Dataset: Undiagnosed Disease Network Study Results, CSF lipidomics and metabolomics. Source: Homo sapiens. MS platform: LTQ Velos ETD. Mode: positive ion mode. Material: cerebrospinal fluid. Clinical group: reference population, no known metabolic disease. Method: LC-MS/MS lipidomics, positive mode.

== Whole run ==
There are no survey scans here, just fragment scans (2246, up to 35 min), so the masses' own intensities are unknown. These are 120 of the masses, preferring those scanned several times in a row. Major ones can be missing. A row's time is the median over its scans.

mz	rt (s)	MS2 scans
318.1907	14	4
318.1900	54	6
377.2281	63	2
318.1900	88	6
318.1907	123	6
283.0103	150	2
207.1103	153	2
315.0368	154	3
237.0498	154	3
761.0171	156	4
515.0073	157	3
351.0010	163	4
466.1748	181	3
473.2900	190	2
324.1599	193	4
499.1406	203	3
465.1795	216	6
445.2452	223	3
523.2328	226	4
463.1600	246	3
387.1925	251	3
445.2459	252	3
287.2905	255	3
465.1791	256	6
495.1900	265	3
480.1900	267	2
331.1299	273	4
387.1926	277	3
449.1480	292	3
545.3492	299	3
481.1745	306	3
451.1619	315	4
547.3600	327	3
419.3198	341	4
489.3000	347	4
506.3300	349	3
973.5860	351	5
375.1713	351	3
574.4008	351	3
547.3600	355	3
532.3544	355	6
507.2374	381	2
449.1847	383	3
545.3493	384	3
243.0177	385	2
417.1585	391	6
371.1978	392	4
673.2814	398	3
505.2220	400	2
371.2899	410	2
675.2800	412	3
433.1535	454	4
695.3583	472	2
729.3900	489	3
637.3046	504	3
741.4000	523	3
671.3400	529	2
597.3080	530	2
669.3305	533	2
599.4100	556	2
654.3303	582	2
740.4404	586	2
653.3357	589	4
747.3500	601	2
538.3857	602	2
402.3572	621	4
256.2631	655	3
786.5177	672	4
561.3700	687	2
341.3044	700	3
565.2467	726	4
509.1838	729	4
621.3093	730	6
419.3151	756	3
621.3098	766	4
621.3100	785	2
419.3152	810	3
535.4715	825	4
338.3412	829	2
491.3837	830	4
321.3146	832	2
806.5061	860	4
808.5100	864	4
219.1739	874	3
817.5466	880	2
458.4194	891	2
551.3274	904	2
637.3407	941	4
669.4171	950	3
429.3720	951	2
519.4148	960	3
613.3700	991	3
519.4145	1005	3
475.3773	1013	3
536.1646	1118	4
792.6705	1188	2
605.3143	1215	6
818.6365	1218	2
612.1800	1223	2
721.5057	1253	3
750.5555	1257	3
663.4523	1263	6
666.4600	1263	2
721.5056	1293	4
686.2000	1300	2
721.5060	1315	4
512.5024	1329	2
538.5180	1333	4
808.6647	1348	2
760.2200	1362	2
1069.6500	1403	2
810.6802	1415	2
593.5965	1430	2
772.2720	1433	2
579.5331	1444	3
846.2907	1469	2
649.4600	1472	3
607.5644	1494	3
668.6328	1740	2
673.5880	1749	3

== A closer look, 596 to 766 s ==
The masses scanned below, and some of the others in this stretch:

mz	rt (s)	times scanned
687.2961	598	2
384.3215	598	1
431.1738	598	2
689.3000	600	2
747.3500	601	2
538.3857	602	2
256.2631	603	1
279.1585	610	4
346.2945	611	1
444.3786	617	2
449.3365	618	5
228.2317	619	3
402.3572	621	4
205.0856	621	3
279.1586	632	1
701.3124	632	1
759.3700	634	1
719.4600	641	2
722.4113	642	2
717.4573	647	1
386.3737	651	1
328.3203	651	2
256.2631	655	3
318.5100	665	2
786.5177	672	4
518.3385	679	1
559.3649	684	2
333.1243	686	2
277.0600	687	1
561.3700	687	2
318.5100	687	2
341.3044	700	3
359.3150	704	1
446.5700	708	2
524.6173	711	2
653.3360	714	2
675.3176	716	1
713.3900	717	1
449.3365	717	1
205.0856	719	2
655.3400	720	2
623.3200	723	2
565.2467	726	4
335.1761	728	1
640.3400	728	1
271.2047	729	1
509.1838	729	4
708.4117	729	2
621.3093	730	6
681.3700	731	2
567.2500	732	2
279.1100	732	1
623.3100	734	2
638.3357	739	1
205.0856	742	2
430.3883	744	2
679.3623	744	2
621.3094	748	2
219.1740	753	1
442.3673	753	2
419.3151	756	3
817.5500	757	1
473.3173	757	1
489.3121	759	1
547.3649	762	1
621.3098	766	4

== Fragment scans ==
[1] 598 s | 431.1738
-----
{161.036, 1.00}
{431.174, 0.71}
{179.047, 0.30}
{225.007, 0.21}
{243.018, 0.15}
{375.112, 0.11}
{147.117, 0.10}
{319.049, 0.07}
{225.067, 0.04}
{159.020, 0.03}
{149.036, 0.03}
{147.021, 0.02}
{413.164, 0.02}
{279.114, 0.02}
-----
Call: Tentative composition C20H33O6P2+.
Fragment ions: 147.117 C11H15+; 161.036 C6H10O3P+; 225.007 C6H11O5P2+; 243.018 C6H13O6P2+ (loss of C14H20); 319.049 C12H17O6P2+ (loss of C8H16); 375.112 C16H25O6P2+ (loss of C4H8); 431.174 C20H33O6P2+ precursor
Chance of each structure for C20H32O6P2 [M+H]+: COP1OCC2(CO1)COP(Oc1ccc(C(C)(C)C)cc1C(C)(C)C)OC2 (in silico): 0.18; something else: 0.82

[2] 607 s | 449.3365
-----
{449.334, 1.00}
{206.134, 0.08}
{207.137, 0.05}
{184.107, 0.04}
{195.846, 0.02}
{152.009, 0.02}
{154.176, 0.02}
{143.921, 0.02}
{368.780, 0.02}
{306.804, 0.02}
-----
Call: Tentative composition C24H46N2NaO4+. This ion alone may not settle the call.

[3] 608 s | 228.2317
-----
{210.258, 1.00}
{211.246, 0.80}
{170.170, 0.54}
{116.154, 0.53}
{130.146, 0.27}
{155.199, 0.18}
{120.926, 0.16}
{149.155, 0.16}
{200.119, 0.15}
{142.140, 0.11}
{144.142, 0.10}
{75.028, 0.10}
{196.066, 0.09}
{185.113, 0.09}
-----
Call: Tentative composition C14H30NO+. This scan alone may not settle the call. Much of the strong signal is not assigned to this ion.

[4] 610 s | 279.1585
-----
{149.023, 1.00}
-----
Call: Ion C16H23O4+, likely [M+H]+ of C16H22O4; structure open. Likely class: Benzene and substituted derivatives.
Fragment ions: 149.023 C8H5O3+ (loss of C8H18O)
Chance of each structure for C16H22O4 [M+H]+: Diisobutyl phthalate, CC(C)COC(=O)c1ccccc1C(=O)OCC(C)C: 0.16; Dibutyl phthalate, CCCCOC(=O)c1ccccc1C(=O)OCCCC: 0.06; Octyl hydrogen phthalate, CCCCCCCCOC(=O)c1ccccc1C(=O)O: 0.06; something else: 0.72

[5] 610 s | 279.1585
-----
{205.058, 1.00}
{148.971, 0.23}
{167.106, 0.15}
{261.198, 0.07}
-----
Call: Tentative composition C16H23O4+. This scan alone may not settle the call. Much of the strong signal is not assigned to this ion.

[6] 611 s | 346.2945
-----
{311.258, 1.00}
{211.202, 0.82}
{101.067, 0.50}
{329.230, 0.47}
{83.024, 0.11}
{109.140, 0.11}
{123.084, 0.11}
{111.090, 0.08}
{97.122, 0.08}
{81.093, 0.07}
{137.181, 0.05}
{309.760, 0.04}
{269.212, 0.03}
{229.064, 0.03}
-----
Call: Tentative composition C19H40NO4+. This scan alone may not settle the call. Much of the strong signal is not assigned to this ion.

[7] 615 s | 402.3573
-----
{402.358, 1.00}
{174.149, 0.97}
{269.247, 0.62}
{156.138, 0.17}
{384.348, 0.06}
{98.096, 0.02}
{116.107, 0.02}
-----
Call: Ion C23H48NO4+, likely [M+H]+ of C23H47NO4; structure open. This scan alone may not settle the call.
Fragment ions: 156.138 C9H18NO+; 174.149 C9H20NO2+; 269.247 C17H33O2+ (loss of C6H15NO2); 384.348 C23H46NO3+ (loss of H2O); 402.358 C23H48NO4+ precursor

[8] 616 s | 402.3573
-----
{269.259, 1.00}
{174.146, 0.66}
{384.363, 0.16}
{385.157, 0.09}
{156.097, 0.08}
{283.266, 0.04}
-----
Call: Composition C23H48NO4+; not identified further. This scan alone may not settle the call. Much of the strong signal is not assigned to this ion.

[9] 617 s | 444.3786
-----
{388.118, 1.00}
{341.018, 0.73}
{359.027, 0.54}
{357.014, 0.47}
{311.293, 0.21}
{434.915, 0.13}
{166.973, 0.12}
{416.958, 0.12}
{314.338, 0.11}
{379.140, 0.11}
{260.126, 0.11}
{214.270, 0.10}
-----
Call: Likely siloxane background ion. This scan alone may not settle the call.

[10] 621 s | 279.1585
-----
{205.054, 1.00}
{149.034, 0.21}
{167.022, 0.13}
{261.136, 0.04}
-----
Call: Tentative composition C16H23O4+. This scan alone may not settle the call. Much of the strong signal is not assigned to this ion.

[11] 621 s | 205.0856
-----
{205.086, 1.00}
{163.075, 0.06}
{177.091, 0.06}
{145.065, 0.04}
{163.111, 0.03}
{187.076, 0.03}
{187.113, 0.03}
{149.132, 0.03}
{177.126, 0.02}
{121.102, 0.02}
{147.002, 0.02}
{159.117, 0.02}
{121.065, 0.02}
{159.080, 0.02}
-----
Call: Tentative composition C12H13O3+.
Fragment ions: 121.065 C8H9O+ (loss of C4H4O2); 121.102 C9H13+ (loss of C3O3); 145.065 C10H9O+ (loss of C2H4O2); 159.080 C11H11O+ (loss of CH2O2); 163.075 C10H11O2+ (loss of C2H2O); 177.091 C11H13O2+ (loss of CO); 187.076 C12H11O2+ (loss of H2O); 205.086 C12H13O3+ precursor

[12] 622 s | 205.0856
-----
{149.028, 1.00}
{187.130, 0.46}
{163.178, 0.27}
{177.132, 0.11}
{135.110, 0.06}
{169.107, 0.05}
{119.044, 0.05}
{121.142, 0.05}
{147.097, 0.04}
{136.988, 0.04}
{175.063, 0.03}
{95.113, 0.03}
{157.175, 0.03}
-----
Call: Tentative composition C12H13O3+. This scan alone may not settle the call. Much of the strong signal is not assigned to this ion.

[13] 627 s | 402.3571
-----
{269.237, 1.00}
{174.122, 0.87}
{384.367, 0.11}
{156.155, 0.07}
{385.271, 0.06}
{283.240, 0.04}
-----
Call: Ion C23H48NO4+, likely [M+H]+ of C23H47NO4; structure open. This scan alone may not settle the call.

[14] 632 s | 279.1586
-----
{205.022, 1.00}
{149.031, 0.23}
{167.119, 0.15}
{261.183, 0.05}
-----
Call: Composition C16H23O4+; not identified further. This scan alone may not settle the call. Much of the strong signal is not assigned to this ion.

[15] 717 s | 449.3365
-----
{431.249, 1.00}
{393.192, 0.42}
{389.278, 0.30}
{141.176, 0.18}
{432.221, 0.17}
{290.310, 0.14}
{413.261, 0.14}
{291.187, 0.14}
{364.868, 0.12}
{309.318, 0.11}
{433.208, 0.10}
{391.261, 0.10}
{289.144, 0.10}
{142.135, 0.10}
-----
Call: Tentative composition C26H45N2O4+. This scan alone may not settle the call. Much of the strong signal is not assigned to this ion.

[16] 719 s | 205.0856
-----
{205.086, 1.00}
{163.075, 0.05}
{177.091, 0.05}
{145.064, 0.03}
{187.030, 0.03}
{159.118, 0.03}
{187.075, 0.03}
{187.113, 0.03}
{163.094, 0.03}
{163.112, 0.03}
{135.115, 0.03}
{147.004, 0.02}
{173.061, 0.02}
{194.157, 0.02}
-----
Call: Composition C12H13O3+; not identified further.

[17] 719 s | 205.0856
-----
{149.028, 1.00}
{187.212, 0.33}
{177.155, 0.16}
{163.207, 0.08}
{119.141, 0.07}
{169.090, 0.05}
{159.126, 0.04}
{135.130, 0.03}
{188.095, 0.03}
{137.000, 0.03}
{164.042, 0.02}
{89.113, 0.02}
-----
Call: Composition C12H13O3+; not identified further. This scan alone may not settle the call. Much of the strong signal is not assigned to this ion.

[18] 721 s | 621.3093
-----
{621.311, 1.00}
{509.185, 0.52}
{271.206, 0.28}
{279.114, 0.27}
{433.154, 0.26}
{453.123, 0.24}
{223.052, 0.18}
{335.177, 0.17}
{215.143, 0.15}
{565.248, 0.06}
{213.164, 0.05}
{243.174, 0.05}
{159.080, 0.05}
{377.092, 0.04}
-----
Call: Ion C33H51O7P2+, likely [M+H]+ of C33H50O7P2; structure open. Likely class: Benzene and substituted derivatives.
Fragment ions: 159.080 C11H11O+; 213.164 C16H21+; 215.143 C15H19O+; 223.052 C11H12O3P+; 243.174 C17H23O+; 271.206 C19H27O+; 377.092 C15H23O7P2+; 433.154 C19H31O7P2+ (loss of C14H20); 453.123 C21H27O7P2+ (loss of C12H24); 509.185 C25H35O7P2+ (loss of C8H16); 565.248 C29H43O7P2+ (loss of C4H8); 621.311 C33H51O7P2+ precursor

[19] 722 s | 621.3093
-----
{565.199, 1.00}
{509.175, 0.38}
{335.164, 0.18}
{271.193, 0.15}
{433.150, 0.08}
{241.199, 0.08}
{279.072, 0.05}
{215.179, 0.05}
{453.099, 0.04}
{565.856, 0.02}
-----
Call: Composition C33H51O7P2+; not identified further. This scan alone may not settle the call. Much of the strong signal is not assigned to this ion.

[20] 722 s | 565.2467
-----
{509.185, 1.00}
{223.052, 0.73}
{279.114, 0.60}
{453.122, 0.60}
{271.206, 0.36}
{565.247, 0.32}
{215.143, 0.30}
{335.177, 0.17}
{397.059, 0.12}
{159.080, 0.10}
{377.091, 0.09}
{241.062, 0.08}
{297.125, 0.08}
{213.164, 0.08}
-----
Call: Tentative composition C29H43O7P2+.
Fragment ions: 159.080 C11H11O+; 213.164 C16H21+; 215.143 C15H19O+; 223.052 C11H12O3P+; 241.062 C11H14O4P+; 271.206 C19H27O+; 297.125 C15H22O4P+; 377.091 C15H23O7P2+ (loss of C14H20); 397.059 C17H19O7P2+ (loss of C12H24); 453.122 C21H27O7P2+ (loss of C8H16); 509.185 C25H35O7P2+ (loss of C4H8); 565.247 C29H43O7P2+ precursor

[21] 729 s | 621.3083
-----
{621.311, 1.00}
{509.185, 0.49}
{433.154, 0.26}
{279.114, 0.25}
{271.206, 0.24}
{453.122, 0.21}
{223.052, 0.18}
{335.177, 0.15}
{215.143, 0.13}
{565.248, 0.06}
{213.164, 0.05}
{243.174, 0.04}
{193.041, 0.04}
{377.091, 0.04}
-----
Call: Ion C33H51O7P2+, likely [M+H]+ of C33H50O7P2; structure open. This scan alone may not settle the call.
Fragment ions: 213.164 C16H21+; 215.143 C15H19O+; 223.052 C11H12O3P+; 243.174 C17H23O+; 271.206 C19H27O+; 377.091 C15H23O7P2+; 433.154 C19H31O7P2+ (loss of C14H20); 453.122 C21H27O7P2+ (loss of C12H24); 509.185 C25H35O7P2+ (loss of C8H16); 565.248 C29H43O7P2+ (loss of C4H8); 621.311 C33H51O7P2+ precursor
Chance of each structure for C33H50O7P2 [M+H]+: CC(C)(C)c1ccc(OP2OCC3(CO2)COP(=O)(Oc2ccc(C(C)(C)C)cc2C(C)(C)C)OC3)c(C(C)(C)C)c1: 0.29; CC(C)(C)c1ccc(OP2(=O)OCC3(CO2)COP(=O)(c2ccc(C(C)(C)C)cc2C(C)(C)C)OC3)c(C(C)(C)C)c1 (in silico): 0.03; something else: 0.68

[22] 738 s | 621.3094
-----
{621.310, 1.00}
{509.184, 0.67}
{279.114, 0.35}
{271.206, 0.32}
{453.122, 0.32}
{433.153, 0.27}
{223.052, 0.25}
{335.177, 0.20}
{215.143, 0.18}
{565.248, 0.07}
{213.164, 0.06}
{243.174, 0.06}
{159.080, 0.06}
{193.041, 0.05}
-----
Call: Ion C33H51O7P2+, likely [M+H]+ of C33H50O7P2; structure open. Likely class: Benzene and substituted derivatives.
Fragment ions: 159.080 C11H11O+; 213.164 C16H21+; 215.143 C15H19O+; 243.174 C17H23O+; 271.206 C19H27O+; 433.153 C19H31O7P2+ (loss of C14H20); 453.122 C21H27O7P2+ (loss of C12H24); 509.184 C25H35O7P2+ (loss of C8H16); 565.248 C29H43O7P2+ (loss of C4H8); 621.310 C33H51O7P2+ precursor

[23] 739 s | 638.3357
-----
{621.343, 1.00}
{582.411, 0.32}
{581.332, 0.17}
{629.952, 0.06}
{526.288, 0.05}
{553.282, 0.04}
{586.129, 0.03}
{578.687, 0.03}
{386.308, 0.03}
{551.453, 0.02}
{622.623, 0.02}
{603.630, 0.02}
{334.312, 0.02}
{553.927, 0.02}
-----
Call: Tentative composition C33H54NO7P2+. This ion alone may not settle the call. Much of the strong signal is not assigned to this ion.

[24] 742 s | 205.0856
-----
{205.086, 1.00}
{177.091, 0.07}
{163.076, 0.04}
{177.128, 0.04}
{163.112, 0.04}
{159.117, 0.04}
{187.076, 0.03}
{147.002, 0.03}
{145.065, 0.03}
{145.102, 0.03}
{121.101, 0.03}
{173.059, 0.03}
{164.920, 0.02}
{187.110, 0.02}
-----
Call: Tentative composition C12H13O3+.
Fragment ions: 121.101 C9H13+ (loss of C3O3); 145.065 C10H9O+ (loss of C2H4O2); 163.076 C10H11O2+ (loss of C2H2O); 177.091 C11H13O2+ (loss of CO); 187.076 C12H11O2+ (loss of H2O); 205.086 C12H13O3+ precursor

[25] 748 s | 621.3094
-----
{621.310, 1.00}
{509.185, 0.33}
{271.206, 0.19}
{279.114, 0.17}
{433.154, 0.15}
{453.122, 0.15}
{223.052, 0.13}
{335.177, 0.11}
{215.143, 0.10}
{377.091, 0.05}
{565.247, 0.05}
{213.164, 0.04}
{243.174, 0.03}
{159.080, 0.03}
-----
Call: Ion C33H51O7P2+, likely [M+H]+ of C33H50O7P2; structure open. Likely class: Benzene and substituted derivatives.
Fragment ions: 159.080 C11H11O+; 213.164 C16H21+; 215.143 C15H19O+; 223.052 C11H12O3P+; 243.174 C17H23O+; 271.206 C19H27O+; 377.091 C15H23O7P2+; 433.154 C19H31O7P2+ (loss of C14H20); 453.122 C21H27O7P2+ (loss of C12H24); 509.185 C25H35O7P2+ (loss of C8H16); 565.247 C29H43O7P2+ (loss of C4H8); 621.310 C33H51O7P2+ precursor

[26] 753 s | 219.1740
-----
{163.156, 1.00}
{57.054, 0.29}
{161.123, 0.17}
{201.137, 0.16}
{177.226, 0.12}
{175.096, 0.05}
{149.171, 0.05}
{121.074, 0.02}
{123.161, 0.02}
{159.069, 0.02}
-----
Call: Tentative composition C15H23O+. This scan alone may not settle the call. Much of the strong signal is not assigned to this ion.

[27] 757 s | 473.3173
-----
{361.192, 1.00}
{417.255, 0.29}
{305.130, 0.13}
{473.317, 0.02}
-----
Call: Tentative composition C29H46O3P+. Likely class: Benzene and substituted derivatives.
Fragment ions: 305.130 C17H22O3P+ (loss of C12H24); 361.192 C21H30O3P+ (loss of C8H16); 417.255 C25H38O3P+ (loss of C4H8); 473.317 C29H46O3P+ precursor

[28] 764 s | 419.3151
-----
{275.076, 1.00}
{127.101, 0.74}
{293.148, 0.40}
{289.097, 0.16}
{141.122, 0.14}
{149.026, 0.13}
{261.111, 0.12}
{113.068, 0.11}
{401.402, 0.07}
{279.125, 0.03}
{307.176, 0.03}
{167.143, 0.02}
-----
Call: Tentative composition C26H43O4+. This scan alone may not settle the call. Much of the strong signal is not assigned to this ion.

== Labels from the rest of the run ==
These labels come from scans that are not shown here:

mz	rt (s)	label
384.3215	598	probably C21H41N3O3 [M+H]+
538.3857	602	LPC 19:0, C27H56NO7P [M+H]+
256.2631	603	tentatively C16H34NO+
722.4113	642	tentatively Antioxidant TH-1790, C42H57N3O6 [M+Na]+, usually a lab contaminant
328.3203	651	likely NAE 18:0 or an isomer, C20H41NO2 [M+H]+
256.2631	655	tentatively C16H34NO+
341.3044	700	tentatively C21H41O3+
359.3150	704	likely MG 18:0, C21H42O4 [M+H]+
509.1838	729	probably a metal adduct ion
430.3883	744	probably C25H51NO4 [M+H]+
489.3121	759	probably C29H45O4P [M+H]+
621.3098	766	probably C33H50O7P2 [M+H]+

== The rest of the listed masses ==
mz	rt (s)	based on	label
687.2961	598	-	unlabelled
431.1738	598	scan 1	tentatively C20H33O6P2+
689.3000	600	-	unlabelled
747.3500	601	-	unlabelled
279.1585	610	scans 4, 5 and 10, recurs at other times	probably C16H22O4 [M+H]+ (perhaps background, or a peak's tail)
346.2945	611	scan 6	tentatively C19H40NO4+ (the spectrum may be mixed)
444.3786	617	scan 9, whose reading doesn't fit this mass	unlabelled
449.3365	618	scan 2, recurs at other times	tentatively C24H46N2NaO4+ (perhaps background, or a peak's tail)
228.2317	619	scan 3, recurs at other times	tentatively C14H30NO+ (the spectrum may be mixed) (perhaps background, or a peak's tail)
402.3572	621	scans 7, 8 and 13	probably C23H47NO4 [M+H]+
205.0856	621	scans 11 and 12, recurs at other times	tentatively C12H13O3+ (perhaps background, or a peak's tail)
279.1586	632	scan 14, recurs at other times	probably C16H23O4+ (the spectrum may be mixed) (perhaps background, or a peak's tail)
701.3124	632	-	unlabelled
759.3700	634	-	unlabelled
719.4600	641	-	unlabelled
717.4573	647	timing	probably [M+NH4]+ of the molecule that gives 722.4113 (tentatively Antioxidant TH-1790), usually a lab contaminant
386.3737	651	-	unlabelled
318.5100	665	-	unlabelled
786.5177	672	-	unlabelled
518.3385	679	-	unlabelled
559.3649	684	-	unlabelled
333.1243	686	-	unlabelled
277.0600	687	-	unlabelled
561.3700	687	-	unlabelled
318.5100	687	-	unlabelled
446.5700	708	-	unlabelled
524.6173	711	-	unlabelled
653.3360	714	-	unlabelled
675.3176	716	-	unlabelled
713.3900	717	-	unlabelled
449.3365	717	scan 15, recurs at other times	tentatively C26H45N2O4+ (the spectrum may be mixed) (perhaps background, or a peak's tail)
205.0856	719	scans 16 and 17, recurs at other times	probably C12H13O3+ (perhaps background, or a peak's tail)
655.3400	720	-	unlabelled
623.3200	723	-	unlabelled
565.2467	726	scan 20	tentatively C29H43O7P2+
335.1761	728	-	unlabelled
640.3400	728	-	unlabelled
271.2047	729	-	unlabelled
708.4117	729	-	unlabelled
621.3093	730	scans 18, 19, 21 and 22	probably C33H50O7P2 [M+H]+
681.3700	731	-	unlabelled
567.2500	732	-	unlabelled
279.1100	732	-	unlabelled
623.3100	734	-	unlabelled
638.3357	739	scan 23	tentatively C33H54NO7P2+ (the spectrum may be mixed)
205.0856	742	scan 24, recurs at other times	tentatively C12H13O3+ (perhaps background, or a peak's tail)
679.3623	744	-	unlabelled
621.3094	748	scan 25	probably C33H50O7P2 [M+H]+
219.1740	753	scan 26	tentatively C15H23O+ (the spectrum may be mixed)
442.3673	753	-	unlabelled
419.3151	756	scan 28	tentatively C26H43O4+ (the spectrum may be mixed)
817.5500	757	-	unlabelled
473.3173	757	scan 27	tentatively C29H46O3P+
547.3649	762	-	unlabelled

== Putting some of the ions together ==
- At 642 s, 2 masses probably come from one molecule, tentatively Antioxidant TH-1790 (C42H57N3O6), usually a lab contaminant: 722.4113 [M+Na]+ and 717.4573 [M+NH4]+.